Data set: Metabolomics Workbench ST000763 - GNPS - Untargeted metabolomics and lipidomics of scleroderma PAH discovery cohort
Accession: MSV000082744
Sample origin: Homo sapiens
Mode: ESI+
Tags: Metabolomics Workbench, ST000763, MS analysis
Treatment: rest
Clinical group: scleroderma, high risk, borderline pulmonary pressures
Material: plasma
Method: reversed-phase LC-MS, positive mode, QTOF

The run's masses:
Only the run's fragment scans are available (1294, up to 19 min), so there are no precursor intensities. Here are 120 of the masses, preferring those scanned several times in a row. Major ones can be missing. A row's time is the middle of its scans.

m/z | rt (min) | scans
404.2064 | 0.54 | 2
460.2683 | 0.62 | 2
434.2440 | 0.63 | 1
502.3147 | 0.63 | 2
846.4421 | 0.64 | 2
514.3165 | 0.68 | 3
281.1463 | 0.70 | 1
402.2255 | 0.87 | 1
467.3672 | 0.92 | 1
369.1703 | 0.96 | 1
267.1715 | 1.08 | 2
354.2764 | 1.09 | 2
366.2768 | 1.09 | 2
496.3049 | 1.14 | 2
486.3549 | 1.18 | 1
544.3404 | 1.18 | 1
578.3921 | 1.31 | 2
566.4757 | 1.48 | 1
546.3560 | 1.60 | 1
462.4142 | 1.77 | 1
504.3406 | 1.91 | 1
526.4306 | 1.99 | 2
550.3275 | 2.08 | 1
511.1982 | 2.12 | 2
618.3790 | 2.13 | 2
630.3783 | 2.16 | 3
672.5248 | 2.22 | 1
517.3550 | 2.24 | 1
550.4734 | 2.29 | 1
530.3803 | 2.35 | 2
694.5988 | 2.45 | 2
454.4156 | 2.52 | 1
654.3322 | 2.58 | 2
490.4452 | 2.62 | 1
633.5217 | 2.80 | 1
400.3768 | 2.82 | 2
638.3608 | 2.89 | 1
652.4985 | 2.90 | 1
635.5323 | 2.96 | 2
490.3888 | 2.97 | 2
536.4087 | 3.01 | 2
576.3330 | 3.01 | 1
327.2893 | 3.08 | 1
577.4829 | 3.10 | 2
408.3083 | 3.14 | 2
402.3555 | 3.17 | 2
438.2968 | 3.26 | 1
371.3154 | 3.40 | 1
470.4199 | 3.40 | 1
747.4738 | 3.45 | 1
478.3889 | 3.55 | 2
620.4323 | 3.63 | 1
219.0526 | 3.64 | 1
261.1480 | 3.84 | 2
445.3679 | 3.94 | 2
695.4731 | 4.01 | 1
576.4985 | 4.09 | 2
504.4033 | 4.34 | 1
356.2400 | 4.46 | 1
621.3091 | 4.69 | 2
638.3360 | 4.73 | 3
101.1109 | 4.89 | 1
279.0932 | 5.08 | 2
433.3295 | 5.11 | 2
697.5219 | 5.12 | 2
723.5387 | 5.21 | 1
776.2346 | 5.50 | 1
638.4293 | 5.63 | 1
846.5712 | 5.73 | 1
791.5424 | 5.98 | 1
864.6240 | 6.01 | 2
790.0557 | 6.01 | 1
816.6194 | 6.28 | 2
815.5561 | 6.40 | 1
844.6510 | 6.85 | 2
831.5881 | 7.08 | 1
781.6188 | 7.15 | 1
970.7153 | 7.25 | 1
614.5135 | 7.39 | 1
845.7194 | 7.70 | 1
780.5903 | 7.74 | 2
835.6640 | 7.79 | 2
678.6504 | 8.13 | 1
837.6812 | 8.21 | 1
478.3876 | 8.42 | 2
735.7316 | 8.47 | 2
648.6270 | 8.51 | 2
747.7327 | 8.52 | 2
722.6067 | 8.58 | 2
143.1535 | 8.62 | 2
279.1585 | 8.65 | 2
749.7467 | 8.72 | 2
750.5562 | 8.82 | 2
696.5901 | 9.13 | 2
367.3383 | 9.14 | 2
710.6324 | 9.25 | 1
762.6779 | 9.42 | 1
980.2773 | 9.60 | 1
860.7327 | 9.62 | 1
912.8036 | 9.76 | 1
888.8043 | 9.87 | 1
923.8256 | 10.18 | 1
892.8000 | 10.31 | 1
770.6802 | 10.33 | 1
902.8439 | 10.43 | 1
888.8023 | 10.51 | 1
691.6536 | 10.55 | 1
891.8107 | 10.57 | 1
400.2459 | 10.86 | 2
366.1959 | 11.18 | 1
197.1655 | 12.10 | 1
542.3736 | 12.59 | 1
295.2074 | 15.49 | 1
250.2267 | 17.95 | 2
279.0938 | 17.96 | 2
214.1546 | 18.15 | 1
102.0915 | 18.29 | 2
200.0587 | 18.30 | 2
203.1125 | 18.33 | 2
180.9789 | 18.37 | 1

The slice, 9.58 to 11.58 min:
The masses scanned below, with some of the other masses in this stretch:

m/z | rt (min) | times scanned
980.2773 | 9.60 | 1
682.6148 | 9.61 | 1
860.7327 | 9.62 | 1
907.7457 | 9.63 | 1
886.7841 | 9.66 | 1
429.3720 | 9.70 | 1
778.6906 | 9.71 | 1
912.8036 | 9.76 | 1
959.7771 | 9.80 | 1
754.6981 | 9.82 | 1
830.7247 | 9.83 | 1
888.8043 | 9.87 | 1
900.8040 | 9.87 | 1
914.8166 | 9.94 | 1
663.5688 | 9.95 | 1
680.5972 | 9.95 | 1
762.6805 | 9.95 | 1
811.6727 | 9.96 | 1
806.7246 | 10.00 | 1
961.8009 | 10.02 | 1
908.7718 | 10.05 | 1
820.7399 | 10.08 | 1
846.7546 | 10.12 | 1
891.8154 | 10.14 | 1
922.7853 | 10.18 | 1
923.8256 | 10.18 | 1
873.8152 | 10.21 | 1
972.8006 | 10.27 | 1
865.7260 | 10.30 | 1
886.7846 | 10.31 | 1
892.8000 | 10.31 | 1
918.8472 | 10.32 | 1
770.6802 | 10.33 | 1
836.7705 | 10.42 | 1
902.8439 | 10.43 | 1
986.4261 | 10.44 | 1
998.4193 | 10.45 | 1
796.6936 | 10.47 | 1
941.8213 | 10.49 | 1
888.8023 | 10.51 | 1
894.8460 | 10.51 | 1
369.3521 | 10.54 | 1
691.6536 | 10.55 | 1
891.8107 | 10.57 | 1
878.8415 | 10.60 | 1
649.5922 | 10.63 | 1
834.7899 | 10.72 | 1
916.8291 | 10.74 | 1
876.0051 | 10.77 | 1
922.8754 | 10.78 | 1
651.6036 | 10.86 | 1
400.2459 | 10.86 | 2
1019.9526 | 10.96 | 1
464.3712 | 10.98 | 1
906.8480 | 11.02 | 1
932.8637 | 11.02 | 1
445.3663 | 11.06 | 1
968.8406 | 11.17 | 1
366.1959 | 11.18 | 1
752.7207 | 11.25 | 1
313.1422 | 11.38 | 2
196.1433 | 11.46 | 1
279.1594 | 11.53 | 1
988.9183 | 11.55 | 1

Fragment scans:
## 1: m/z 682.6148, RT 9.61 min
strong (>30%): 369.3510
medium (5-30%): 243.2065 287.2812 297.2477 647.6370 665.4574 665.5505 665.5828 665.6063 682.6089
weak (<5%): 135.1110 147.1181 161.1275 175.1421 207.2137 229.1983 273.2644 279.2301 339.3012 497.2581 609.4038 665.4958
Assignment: Best ion formula, uncertain: C45H80NO3+. This ion alone may not settle the call.
Annotated peaks:
- 279.2301 C18H31O2+
- 369.3510 C27H45+
- 665.5828 C45H77O3+
- 682.6089 precursor

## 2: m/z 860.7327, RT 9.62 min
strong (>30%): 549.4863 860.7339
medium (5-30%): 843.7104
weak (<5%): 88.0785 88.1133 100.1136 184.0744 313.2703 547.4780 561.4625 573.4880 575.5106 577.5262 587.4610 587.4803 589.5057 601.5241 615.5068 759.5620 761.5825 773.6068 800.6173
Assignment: Best ion formula, uncertain: C53H98NO7+.
Annotated peaks:
- 549.4863 C35H65O4+
- 843.7104 C53H95O7+
- 860.7339 precursor

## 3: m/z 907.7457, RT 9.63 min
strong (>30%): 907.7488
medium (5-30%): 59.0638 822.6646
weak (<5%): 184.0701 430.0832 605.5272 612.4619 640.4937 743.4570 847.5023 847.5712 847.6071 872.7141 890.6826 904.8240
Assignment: Best ion formula, uncertain: C57H99N2O6+. This ion alone may not settle the call.
Annotated peaks:
- 612.4619 C38H62NO5+
- 640.4937 C40H66NO5+
- 822.6646 C52H88NO6+
- 872.7141 C57H94NO5+
- 907.7488 precursor

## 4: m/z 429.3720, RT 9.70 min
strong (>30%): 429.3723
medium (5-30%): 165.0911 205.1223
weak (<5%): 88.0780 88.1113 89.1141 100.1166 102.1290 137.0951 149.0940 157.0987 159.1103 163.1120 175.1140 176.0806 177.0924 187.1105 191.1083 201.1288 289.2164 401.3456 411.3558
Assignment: Ion formula C29H49O2+; adduct and structure open. This scan alone may not settle the call.
Annotated peaks:
- 137.0951 C9H13O+
- 163.1120 C11H15O+
- 165.0911 C10H13O2+
- 177.0924 C11H13O2+
- 187.1105 C13H15O+
- 201.1288 C14H17O+
- 205.1223 C13H17O2+
- 289.2164 C19H29O2+
- 429.3723 precursor

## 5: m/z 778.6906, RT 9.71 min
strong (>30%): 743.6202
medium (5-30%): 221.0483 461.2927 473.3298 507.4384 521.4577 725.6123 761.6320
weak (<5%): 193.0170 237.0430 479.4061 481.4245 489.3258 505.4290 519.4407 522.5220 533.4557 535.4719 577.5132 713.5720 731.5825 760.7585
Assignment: Ion formula C48H92NO6+; adduct and structure open.

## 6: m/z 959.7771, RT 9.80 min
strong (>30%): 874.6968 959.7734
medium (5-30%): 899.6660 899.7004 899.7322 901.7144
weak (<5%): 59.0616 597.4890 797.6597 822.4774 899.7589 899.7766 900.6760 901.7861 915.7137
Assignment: Best ion formula, uncertain: C61H103N2O6+. This ion alone may not settle the call.
Annotated peaks:
- 59.0616 C2H7N2+
- 597.4890 C39H65O4+
- 874.6968 C56H92NO6+
- 899.7004 C58H93NO6+•
- 899.7322 C59H97NO5+•
- 901.7144 C58H95NO6+•
- 915.7137 C58H95N2O6+
- 959.7734 precursor

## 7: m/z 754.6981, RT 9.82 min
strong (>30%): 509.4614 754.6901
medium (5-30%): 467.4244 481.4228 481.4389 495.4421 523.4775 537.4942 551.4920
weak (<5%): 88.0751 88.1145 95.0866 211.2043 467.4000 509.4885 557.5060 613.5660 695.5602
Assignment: Ion formula C46H92NO6+; adduct and structure open. This scan alone may not settle the call.

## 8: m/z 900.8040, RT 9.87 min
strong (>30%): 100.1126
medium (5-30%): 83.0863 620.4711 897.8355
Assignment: Best ion formula, uncertain: C57H106NO6+. Likely class: Glycerolipids.
Annotated peaks:
- 83.0863 C6H11+

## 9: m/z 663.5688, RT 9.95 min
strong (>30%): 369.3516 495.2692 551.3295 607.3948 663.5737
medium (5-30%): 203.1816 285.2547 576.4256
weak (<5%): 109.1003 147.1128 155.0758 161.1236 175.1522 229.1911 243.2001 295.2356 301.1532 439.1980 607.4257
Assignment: Best ion formula, uncertain: C45H75O3+. This ion alone may not settle the call.

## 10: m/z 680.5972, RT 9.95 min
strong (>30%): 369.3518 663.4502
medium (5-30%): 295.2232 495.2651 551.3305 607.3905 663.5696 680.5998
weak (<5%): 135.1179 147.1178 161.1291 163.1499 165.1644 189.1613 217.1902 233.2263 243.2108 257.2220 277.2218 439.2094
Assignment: Ion C45H78NO3+, likely [M+NH4]+ of C45H74O3; structure open. Likely class: Steroids and steroid derivatives.
Annotated peaks:
- 369.3518 C27H45+
- 663.5696 C45H75O3+
- 680.5998 precursor

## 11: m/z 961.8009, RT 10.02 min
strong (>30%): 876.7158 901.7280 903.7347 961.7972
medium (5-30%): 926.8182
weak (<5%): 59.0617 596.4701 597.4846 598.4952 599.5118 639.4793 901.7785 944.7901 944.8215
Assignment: Best ion formula, uncertain: C61H105N2O6+. This ion alone may not settle the call.
Annotated peaks:
- 901.7280 C59H97O6+
- 903.7347 C58H97NO6+•
- 961.7972 precursor

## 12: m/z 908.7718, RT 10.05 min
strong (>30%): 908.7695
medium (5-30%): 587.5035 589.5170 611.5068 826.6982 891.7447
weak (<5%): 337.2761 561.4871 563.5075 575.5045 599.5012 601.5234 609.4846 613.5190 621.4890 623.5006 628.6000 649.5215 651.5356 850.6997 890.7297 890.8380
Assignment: Ion formula C58H102NO6+; adduct and structure open. Likely class: Glycerolipids.
Annotated peaks:
- 561.4871 C36H65O4+
- 575.5045 C37H67O4+
- 587.5035 C38H67O4+
- 589.5170 C38H69O4+
- 599.5012 C39H67O4+
- 609.4846 C40H65O4+
- 611.5068 C40H67O4+
- 613.5190 C40H69O4+
- 621.4890 C41H65O4+
- 623.5006 C41H67O4+
- 649.5215 C43H69O4+
- 651.5356 C43H71O4+
- 826.6982 C52H92NO6+
- 891.7447 C58H99O6+
- 908.7695 precursor

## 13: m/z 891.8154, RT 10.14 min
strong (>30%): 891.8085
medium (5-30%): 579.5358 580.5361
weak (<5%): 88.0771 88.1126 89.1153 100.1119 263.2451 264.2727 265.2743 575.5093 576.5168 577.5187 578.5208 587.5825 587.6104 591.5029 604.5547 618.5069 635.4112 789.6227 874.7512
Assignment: Best ion formula, uncertain: C56H108NO6+. The selected precursor is its M+1 isotope peak.

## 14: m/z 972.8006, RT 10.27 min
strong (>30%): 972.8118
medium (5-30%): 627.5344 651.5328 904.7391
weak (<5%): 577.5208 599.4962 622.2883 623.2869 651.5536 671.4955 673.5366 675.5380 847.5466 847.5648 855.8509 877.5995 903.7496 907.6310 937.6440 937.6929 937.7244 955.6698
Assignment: Ion formula C63H106NO6+; adduct and structure open.

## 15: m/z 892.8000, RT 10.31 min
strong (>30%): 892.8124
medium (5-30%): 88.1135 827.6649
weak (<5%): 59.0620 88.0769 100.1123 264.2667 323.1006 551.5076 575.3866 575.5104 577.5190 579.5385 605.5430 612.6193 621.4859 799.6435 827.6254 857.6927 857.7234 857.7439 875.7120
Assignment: Small ions: 100.1123 C6H14N+, 88.0769 C4H10NO+.

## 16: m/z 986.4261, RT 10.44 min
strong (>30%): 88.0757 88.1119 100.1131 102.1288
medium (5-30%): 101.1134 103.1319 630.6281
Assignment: Small ions: 102.1288 C6H16N+, 100.1131 C6H14N+, 88.1119 C5H14N+, 88.0757 C4H10NO+.

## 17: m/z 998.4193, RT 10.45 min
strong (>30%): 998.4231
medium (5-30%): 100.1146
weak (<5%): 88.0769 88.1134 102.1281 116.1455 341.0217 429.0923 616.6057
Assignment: Small ions: 102.1281 C6H16N+, 88.0769 C4H10NO+.

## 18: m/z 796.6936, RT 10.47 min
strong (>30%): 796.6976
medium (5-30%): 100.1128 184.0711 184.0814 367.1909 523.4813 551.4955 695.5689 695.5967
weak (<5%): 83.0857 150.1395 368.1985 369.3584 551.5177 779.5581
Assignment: Small ions: 100.1128 C6H14N+, 83.0857 C6H11+.

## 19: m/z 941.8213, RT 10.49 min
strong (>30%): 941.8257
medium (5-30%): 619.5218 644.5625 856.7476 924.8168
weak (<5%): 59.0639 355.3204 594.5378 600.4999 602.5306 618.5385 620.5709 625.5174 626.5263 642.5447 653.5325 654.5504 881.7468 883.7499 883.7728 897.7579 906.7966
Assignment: Best ion formula, uncertain: C59H109N2O6+. This ion alone may not settle the call.
Annotated peaks:
- 355.3204 C22H43O3+
- 600.4999 C38H66NO4+
- 619.5218 C38H69NO5+•
- 642.5447 C41H72NO4+
- 644.5625 C41H74NO4+
- 654.5504 C42H72NO4+
- 881.7468 C56H99NO6+•
- 883.7499 C55H99N2O6+
- 883.7728 C57H103O6+
- 906.7966 C59H104NO5+
- 941.8257 precursor

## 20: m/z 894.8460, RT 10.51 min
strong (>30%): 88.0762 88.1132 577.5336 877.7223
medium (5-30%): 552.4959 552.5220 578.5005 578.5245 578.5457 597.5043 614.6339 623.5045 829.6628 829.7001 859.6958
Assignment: Best ion formula, uncertain: C56H112NO6+.
Annotated peaks:
- 552.4959 C34H66NO4+

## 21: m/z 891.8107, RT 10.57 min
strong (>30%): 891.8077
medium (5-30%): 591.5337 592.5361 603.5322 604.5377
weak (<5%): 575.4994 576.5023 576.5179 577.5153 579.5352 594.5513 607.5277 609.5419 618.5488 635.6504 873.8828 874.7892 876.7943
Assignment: Best ion formula, uncertain: C55H107N2O6+. This scan alone may not settle the call.
Annotated peaks:
- 579.5352 C37H71O4+
- 609.5419 C38H73O5+
- 618.5488 C39H72NO4+
- 874.7892 C55H104NO6+
- 891.8077 precursor

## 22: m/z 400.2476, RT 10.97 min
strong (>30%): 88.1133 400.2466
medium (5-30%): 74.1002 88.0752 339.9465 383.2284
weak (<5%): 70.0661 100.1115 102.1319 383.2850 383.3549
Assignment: Candidate ion formulas, none certain: C24H34NO4+, score 0.60. The first would be C24H33NO4 as [M+H]+. Assuming C24H34NO4+: peaks explained: 88.1133 C5H14N+, 88.0752 C4H10NO+.

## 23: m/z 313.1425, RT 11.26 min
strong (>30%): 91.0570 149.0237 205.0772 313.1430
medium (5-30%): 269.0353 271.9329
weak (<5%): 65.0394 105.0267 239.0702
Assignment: Ion formula C19H21O4+; adduct and structure open. This scan alone may not settle the call.

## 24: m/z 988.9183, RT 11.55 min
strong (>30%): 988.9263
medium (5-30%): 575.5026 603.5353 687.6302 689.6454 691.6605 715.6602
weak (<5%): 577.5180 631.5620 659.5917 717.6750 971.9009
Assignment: Best ion formula, uncertain: C63H122NO6+.
Annotated peaks:
- 575.5026 C37H67O4+
- 577.5180 C37H69O4+
- 603.5353 C39H71O4+
- 631.5620 C41H75O4+
- 687.6302 C45H83O4+
- 689.6454 C45H85O4+
- 691.6605 C45H87O4+
- 715.6602 C47H87O4+
- 717.6750 C47H89O4+
- 988.9263 precursor

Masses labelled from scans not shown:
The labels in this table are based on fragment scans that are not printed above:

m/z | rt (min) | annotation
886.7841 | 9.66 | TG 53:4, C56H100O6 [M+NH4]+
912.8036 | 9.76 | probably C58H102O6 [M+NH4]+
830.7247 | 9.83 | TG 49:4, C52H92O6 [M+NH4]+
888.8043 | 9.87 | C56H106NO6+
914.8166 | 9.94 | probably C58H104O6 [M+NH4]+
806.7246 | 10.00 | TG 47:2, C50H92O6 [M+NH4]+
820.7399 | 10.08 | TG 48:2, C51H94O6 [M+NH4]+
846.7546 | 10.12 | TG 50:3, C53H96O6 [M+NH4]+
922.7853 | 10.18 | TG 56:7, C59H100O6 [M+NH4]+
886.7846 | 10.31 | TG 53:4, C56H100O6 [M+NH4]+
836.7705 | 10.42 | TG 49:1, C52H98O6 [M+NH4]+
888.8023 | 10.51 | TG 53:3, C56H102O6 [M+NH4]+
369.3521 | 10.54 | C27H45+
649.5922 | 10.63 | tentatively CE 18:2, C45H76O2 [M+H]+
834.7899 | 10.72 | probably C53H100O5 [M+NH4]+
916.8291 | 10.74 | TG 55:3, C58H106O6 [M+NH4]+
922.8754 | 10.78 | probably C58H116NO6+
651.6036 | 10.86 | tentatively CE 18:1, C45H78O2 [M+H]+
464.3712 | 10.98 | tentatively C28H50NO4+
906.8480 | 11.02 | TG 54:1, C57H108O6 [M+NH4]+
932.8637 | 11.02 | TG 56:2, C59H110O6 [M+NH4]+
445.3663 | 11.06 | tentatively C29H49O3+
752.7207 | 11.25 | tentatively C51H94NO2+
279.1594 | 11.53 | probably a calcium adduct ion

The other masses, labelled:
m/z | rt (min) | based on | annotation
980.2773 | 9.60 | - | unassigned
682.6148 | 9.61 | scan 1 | tentatively C45H80NO3+
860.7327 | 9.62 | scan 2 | tentatively C53H98NO7+
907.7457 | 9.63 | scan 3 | tentatively C57H99N2O6+
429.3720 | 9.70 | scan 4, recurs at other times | probably C29H49O2+ (perhaps background, or a peak's tail)
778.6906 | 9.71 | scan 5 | probably C48H92NO6+
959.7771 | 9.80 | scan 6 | tentatively C61H103N2O6+
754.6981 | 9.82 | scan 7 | probably C46H92NO6+
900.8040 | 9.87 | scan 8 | tentatively C57H106NO6+
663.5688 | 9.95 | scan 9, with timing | probably [M+H]+ of the molecule that gives 680.5972 (C45H74O3)
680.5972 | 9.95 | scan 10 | probably C45H74O3 [M+NH4]+
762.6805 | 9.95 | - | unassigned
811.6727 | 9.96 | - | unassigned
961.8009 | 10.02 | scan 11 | tentatively C61H105N2O6+
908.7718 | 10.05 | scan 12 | C58H102NO6+
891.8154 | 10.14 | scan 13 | perhaps an isotope peak of C56H108NO6+
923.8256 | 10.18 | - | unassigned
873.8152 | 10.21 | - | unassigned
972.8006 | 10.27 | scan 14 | probably C63H106NO6+
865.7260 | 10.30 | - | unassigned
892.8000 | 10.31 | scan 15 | unassigned
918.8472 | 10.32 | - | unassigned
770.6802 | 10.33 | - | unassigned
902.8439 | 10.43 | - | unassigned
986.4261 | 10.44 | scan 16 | unassigned
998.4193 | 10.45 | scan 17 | unassigned
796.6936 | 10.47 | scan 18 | unassigned
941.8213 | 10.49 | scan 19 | tentatively C59H109N2O6+
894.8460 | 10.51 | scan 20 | tentatively C56H112NO6+
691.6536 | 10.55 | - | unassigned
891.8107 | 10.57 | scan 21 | tentatively C55H107N2O6+
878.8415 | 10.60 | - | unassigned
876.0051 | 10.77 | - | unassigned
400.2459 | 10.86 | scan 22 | unassigned
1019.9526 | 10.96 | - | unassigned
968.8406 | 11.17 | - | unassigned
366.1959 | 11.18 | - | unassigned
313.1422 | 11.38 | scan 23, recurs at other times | probably C19H21O4+ (perhaps background, or a peak's tail)
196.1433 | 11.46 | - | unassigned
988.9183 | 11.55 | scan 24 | tentatively C63H122NO6+

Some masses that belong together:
- At 9.95 min, 2 masses probably come from one molecule, C45H74O3: 680.5972 [M+NH4]+ and 663.5688 [M+H]+.